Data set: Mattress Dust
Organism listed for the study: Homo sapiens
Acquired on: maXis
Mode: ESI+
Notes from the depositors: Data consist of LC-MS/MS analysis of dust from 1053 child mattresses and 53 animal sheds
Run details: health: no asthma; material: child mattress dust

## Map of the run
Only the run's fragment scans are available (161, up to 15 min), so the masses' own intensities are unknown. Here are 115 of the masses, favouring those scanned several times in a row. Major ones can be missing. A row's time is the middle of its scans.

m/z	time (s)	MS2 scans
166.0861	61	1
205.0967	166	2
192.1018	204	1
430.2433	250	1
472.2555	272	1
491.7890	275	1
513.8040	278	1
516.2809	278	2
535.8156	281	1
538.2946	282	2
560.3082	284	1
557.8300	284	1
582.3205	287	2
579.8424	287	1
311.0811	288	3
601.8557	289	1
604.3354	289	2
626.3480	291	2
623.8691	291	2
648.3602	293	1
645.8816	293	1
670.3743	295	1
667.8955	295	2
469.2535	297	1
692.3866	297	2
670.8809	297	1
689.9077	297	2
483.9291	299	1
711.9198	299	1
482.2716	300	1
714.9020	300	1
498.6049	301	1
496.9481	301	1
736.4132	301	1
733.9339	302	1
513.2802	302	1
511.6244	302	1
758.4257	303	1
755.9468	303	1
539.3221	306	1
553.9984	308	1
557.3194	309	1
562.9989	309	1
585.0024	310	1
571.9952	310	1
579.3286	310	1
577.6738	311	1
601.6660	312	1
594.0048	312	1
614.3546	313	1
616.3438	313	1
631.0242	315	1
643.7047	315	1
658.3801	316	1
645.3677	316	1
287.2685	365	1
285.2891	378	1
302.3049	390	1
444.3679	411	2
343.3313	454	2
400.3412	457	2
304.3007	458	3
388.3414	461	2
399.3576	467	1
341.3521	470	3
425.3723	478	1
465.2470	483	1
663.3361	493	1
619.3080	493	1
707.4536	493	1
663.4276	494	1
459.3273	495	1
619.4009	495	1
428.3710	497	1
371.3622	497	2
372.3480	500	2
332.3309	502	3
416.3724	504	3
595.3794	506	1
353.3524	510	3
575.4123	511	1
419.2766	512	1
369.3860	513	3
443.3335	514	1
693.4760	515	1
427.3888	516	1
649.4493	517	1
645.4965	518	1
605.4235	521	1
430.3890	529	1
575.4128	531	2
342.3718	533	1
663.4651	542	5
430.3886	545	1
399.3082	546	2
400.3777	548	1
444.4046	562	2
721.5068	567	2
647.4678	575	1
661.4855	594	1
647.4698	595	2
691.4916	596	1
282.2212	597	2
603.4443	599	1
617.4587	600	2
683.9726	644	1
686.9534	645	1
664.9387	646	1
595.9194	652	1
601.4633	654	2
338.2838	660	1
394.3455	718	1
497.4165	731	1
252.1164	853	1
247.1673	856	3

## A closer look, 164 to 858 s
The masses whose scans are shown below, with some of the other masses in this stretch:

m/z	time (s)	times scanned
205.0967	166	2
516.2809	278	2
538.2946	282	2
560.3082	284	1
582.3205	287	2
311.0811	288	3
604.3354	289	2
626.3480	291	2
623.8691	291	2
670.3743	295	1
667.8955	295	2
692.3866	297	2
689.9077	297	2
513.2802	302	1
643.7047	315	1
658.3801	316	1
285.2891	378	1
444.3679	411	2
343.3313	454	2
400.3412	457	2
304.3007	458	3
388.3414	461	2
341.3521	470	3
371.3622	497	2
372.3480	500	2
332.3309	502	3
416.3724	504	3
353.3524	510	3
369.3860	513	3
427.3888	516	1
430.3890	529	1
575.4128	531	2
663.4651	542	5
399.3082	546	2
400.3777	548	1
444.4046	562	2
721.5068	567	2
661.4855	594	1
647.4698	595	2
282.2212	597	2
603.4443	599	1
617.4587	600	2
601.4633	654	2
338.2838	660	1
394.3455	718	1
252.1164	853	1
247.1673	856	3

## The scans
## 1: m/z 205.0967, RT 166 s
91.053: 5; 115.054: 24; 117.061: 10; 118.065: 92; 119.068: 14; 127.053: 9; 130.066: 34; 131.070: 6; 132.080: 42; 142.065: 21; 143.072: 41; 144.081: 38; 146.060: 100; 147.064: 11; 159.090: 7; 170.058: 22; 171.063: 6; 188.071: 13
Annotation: Level 2: Tryptophan | C11H12N2O2 | [M+H]+ | NC(Cc1c[nH]c2ccccc12)C(=O)O.
Peaks: 91.053 C7H7+; 115.054 C9H7+ (C2H6N2O2 lost); 118.065 C8H8N+ (*c1c[nH]c2ccccc12); 127.053 C10H7+ (CH6N2O2 lost); 130.066 C9H8N+ indolylmethyl (quinolinium); 132.080 C9H10N+ (*Cc1c[nH]c2ccccc12); 142.065 C10H8N+ (CH5NO2 lost); 146.060 C9H8NO+ (C2H5NO lost); 159.090 C10H11N2+ tryptophan immonium; 170.058 C11H8NO+ (H2O + NH3 lost); 188.071 C11H10NO2+ (NH3 lost)

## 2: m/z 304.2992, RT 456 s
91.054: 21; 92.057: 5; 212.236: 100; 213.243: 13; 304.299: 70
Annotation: Benzododecinium, CCCCCCCCCCCC[N+](C)(C)Cc1ccccc1 or a close isomer (C21H38N, [M]+).
Peaks: 91.054 C7H7+; 212.236 C14H30N+ (C7H8 lost); 304.299 C21H38N+ (precursor)

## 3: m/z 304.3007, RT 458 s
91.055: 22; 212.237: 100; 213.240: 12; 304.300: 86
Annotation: Benzododecinium, CCCCCCCCCCCC[N+](C)(C)Cc1ccccc1 or a close isomer (C21H38N, [M]+). Class: Benzene and substituted derivatives.
Peaks: 91.055 C7H7+; 212.237 C14H30N+ (C7H8 lost); 304.300 C21H38N+ (precursor)

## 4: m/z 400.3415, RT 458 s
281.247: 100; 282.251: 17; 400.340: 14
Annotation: Ion C23H46NO4+, likely [M]+ of C23H46NO4; structure open.
Peaks: 281.247 C18H33O2+; 400.340 C23H46NO4+ (precursor)
Structure candidates for C23H46NO4 [M]+, most likely first: CCCCCCC=CCCCCCCCC(=O)OCC[N+](C)(CCO)CCO 0.25; 2-[(3S)-3-acetyloxyhexadecanoyl]oxyethyl-trimethylazanium, CCCCCCCCCCCCCC(CC(=O)OCC[N+](C)(C)C)OC(C)=O 0.09; none of these 0.66

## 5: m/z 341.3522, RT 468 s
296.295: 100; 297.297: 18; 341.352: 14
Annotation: Ion C21H45N2O+, likely [M+H]+ of C21H44N2O; structure open.
Peaks: 296.295 C19H38NO+ (C2H7N lost); 341.352 C21H45N2O+ (precursor)
Structure candidates for C21H44N2O [M+H]+, most likely first: N-[3-(dimethylamino)propyl]hexadecanamide, CCCCCCCCCCCCCCCC(=O)NCCCN(C)C 0.49; N-[2-(dimethylamino)ethyl]heptadecanamide, CCCCCCCCCCCCCCCCC(=O)NCCN(C)C 0.05; none of these 0.46

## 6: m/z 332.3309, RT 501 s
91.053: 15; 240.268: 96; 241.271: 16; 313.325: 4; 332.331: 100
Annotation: Benzyl-dimethyl-tetradecylammonium, CCCCCCCCCCCCCC[N+](C)(C)Cc1ccccc1 or a close isomer (C23H42N, [M]+).
Peaks: 91.053 C7H7+; 240.268 C16H34N+ (C7H8 lost); 332.331 C23H42N+ (precursor)

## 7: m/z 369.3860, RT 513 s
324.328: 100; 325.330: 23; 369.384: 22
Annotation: Likely Stearamidopropyl dimethylamine, CCCCCCCCCCCCCCCCCC(=O)NCCCN(C)C or a close isomer (C23H48N2O, [M+H]+). Class: Fatty Acyls.
Peaks: 324.328 C21H42NO+ (C2H7N lost); 369.384 C23H49N2O+ (precursor)

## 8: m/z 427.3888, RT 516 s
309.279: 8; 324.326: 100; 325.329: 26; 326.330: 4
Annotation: Tentatively carboxymethyl-dimethyl-[3-(octadecanoylamino)propyl]azanium, CCCCCCCCCCCCCCCCCC(=O)NCCC[N+](C)(C)CC(=O)[O-] or a related isomer (C25H50N2O3, [M+H]+).
Peaks: 309.279 C20H37O2+; 324.326 C21H42NO+

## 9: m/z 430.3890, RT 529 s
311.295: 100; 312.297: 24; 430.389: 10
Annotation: Tentatively bis(2-hydroxyethyl)-methyl-(2-octadecanoyloxyethyl)azanium, CCCCCCCCCCCCCCCCCC(=O)OCC[N+](C)(CCO)CCO or a related isomer (C25H52NO4, [M]+).
Peaks: 311.295 C20H39O2+; 430.389 C25H52NO4+ (precursor)

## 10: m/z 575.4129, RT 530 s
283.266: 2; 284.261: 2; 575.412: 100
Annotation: Composition C29H60NaO9+; not identified further. This ion alone may not settle the call.

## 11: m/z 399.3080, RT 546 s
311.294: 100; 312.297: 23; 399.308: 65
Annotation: Tentatively 2-[2-[2-(2-tridecan-7-yloxyethoxy)ethoxy]ethoxy]ethanol, CCCCCCC(CCCCCC)OCCOCCOCCOCCO or a related isomer (C21H44O5, [M+Na]+). This ion alone may not settle the call.
Peaks: 311.294 C20H39O2+; 399.308 C21H44NaO5+ (precursor)

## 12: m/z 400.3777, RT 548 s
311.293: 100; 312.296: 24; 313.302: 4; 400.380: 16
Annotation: Tentatively 2-hydroxyethyl-dimethyl-(2-octadecanoyloxyethyl)azanium, CCCCCCCCCCCCCCCCCC(=O)OCC[N+](C)(C)CCO or a related isomer (C24H50NO3, [M]+).
Peaks: 311.293 C20H39O2+ (C4H11NO lost); 400.380 C24H50NO3+ (precursor)

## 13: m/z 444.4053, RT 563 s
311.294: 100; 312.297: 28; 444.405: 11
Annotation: Best ion formula, uncertain: C26H54NO4+.
Peaks: 311.294 C20H39O2+; 444.405 C26H54NO4+ (precursor)
Structure candidates for C26H54NO4 [M]+, most likely first: CCCCCCCCCCCCCCCCCC(=O)OCC[N+](C)(C)CCOCCO (in silico) 0.11; none of these 0.89

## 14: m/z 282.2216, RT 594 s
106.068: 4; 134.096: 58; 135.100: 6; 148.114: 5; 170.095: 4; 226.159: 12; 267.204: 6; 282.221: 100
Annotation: [M+H]+ of C20H27N; best candidate, uncertain: N-phenyl-4-(2,4,4-trimethylpentan-2-yl)aniline, CC(C)(C)CC(C)(C)c1ccc(Nc2ccccc2)cc1.
Peaks: 134.096 C9H12N+; 170.095 C12H12N+; 226.159 C16H20N+ (C4H8 lost); 282.221 C20H28N+ (precursor)
Structure candidates for C20H27N [M+H]+, most likely first: N-phenyl-4-(2,4,4-trimethylpentan-2-yl)aniline, CC(C)(C)CC(C)(C)c1ccc(Nc2ccccc2)cc1 0.54; DBDPA, CC(C)(C)c1ccc(Nc2ccc(C(C)(C)C)cc2)cc1 0.10; 4-(2-methylheptan-2-yl)-N-phenylaniline, CCCCCC(C)(C)c1ccc(Nc2ccccc2)cc1 0.06; none of these 0.30

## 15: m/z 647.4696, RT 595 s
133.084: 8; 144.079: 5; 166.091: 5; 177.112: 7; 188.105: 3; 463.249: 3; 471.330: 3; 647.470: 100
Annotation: Best ion formula, uncertain: C33H68NaO10+. This scan alone may not settle the call.
Peaks: 463.249 C20H40NaO10+; 471.330 C24H48NaO7+; 647.470 C33H68NaO10+ (precursor)
Structure candidates for C33H68O10 [M+Na]+, most likely first: CCCCCCCCCCCCCCCOCCOCCOCCOCCOCCOCCOCCOCCOCCO 0.15; CCCCCCCCCCCCOCC(C)OCC(C)OCC(C)OCCOCCOCCOCCOCCOCCO 0.06; CCCCCCCCCCCCCOCCOCCOCCOCCOCCOCCOCCOCCOCCOCC 0.05; none of these 0.74

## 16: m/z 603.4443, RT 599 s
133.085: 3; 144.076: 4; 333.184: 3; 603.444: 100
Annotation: Best ion formula, uncertain: C31H64NaO9+. This scan alone may not settle the call.

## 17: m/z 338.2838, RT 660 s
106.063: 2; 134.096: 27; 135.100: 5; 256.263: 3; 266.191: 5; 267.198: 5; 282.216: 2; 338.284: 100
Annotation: Likely CC(C)(C)CC(C)(C)c1ccc(Nc2ccc(C(C)(C)C)cc2)cc1 (C24H35N, [M+H]+).
Peaks: 134.096 C9H12N+; 266.191 C19H24N+ (*C(C)(C)c1ccc(Nc2ccc(C(C)(C)C)cc2)cc1); 338.284 C24H36N+ (precursor)
Structure candidates for C24H35N [M+H]+, most likely first: CC(C)(C)CC(C)(C)c1ccc(Nc2ccc(C(C)(C)C)cc2)cc1 0.75; none of these 0.25

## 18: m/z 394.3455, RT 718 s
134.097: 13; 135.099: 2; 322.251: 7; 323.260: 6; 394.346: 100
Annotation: Likely DODPA, CC(C)(C)CC(C)(C)c1ccc(Nc2ccc(C(C)(C)CC(C)(C)C)cc2)cc1 (C28H43N, [M+H]+).
Peaks: 134.097 C9H12N+; 322.251 C23H32N+ (*C(C)(C)c1ccc(Nc2ccc(C(C)(C)CC(C)(C)C)cc2)cc1); 394.346 C28H44N+ (precursor)
Structure candidates for C28H43N [M+H]+, most likely first: DODPA, CC(C)(C)CC(C)(C)c1ccc(Nc2ccc(C(C)(C)CC(C)(C)C)cc2)cc1 0.71; CCCCCC(C)(C)c1ccc(Nc2ccc(C(C)(C)CCCCC)cc2)cc1 0.12; CCC(C)(C)C(C)(C)c1ccc(Nc2ccc(C(C)(C)C(C)(C)CC)cc2)cc1 0.04; none of these 0.13

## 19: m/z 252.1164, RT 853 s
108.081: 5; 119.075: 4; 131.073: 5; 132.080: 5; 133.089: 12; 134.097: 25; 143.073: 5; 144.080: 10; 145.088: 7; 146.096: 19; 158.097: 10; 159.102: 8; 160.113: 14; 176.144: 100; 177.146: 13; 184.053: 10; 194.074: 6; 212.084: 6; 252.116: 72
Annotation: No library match. Candidate ion formulas, none certain: C12H18N3OS+, score 0.24. Mass differences fit C5H8 to 184.053.

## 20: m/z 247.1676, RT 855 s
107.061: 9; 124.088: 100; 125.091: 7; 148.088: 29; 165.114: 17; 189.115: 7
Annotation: Best ion formula, uncertain: C12H19N6+.
Peaks: 107.061 C6H7N2+; 124.088 C6H10N3+; 148.088 C8H10N3+ (C4H9N3 lost); 165.114 C8H13N4+ (C4H6N2 lost); 189.115 C10H13N4+ (C2H6N2 lost)

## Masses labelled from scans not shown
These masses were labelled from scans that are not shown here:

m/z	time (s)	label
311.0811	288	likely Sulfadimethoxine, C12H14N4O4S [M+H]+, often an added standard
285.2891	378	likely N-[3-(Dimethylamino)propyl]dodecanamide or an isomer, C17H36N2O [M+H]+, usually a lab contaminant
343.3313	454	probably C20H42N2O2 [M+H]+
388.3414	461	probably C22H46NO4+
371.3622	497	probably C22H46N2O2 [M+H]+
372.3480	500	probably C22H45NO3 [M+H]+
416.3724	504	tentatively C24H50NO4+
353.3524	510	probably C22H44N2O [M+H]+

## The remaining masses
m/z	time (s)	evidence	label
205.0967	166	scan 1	putatively Tryptophan, C11H12N2O2 [M+H]+
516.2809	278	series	likely an ethoxylated polymer, one of a series with steps of C2H4O
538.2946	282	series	likely an ethoxylated polymer, one of a series with steps of C2H4O
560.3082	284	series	likely an ethoxylated polymer, one of a series with steps of C2H4O
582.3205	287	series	likely an ethoxylated polymer, one of a series with steps of C2H4O
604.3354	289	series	likely an ethoxylated polymer, one of a series with steps of C2H4O
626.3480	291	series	likely an ethoxylated polymer, one of a series with steps of C2H4O
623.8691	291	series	likely an ethoxylated polymer, one of a series with steps of C2H4O
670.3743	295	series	likely an ethoxylated polymer, one of a series with steps of C2H4O
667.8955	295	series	likely an ethoxylated polymer, one of a series with steps of C2H4O
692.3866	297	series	likely an ethoxylated polymer, one of a series with steps of C2H4O
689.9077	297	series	likely an ethoxylated polymer, one of a series with steps of C2H4O
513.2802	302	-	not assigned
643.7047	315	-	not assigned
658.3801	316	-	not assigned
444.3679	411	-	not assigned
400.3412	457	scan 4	probably C23H46NO4 [M]+
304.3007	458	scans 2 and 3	Benzododecinium or an isomer, C21H38N [M]+, usually a lab contaminant
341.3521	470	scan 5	probably C21H44N2O [M+H]+
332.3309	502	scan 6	Benzyl-dimethyl-tetradecylammonium or an isomer, C23H42N [M]+, usually a lab contaminant
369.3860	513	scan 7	likely Stearamidopropyl dimethylamine or an isomer, C23H48N2O [M+H]+, usually a lab contaminant
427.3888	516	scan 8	tentatively carboxymethyl-dimethyl-[3-(octadecanoylamino)propyl]azanium or an isomer, C25H50N2O3 [M+H]+, usually a lab contaminant
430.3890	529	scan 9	tentatively bis(2-hydroxyethyl)-methyl-(2-octadecanoyloxyethyl)azanium or an isomer, C25H52NO4 [M]+, usually a lab contaminant
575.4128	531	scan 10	probably C29H60NaO9+
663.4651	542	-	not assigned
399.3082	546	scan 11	tentatively 2-[2-[2-(2-tridecan-7-yloxyethoxy)ethoxy]ethoxy]ethanol or an isomer, C21H44O5 [M+Na]+, usually a lab contaminant
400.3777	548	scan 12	tentatively 2-hydroxyethyl-dimethyl-(2-octadecanoyloxyethyl)azanium or an isomer, C24H50NO3 [M]+, usually a lab contaminant
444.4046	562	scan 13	tentatively C26H54NO4+
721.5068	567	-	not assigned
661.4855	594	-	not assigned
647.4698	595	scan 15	tentatively C33H68NaO10+
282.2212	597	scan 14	tentatively N-phenyl-4-(2,4,4-trimethylpentan-2-yl)aniline, C20H27N [M+H]+, usually a lab contaminant
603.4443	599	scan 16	tentatively C31H64NaO9+
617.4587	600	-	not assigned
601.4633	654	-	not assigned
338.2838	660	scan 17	likely CC(C)(C)CC(C)(C)c1ccc(Nc2ccc(C(C)(C)C)cc2)cc1, C24H35N [M+H]+, usually a lab contaminant
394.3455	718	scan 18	likely DODPA, C28H43N [M+H]+, usually a lab contaminant
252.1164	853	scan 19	not assigned
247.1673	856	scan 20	tentatively C12H19N6+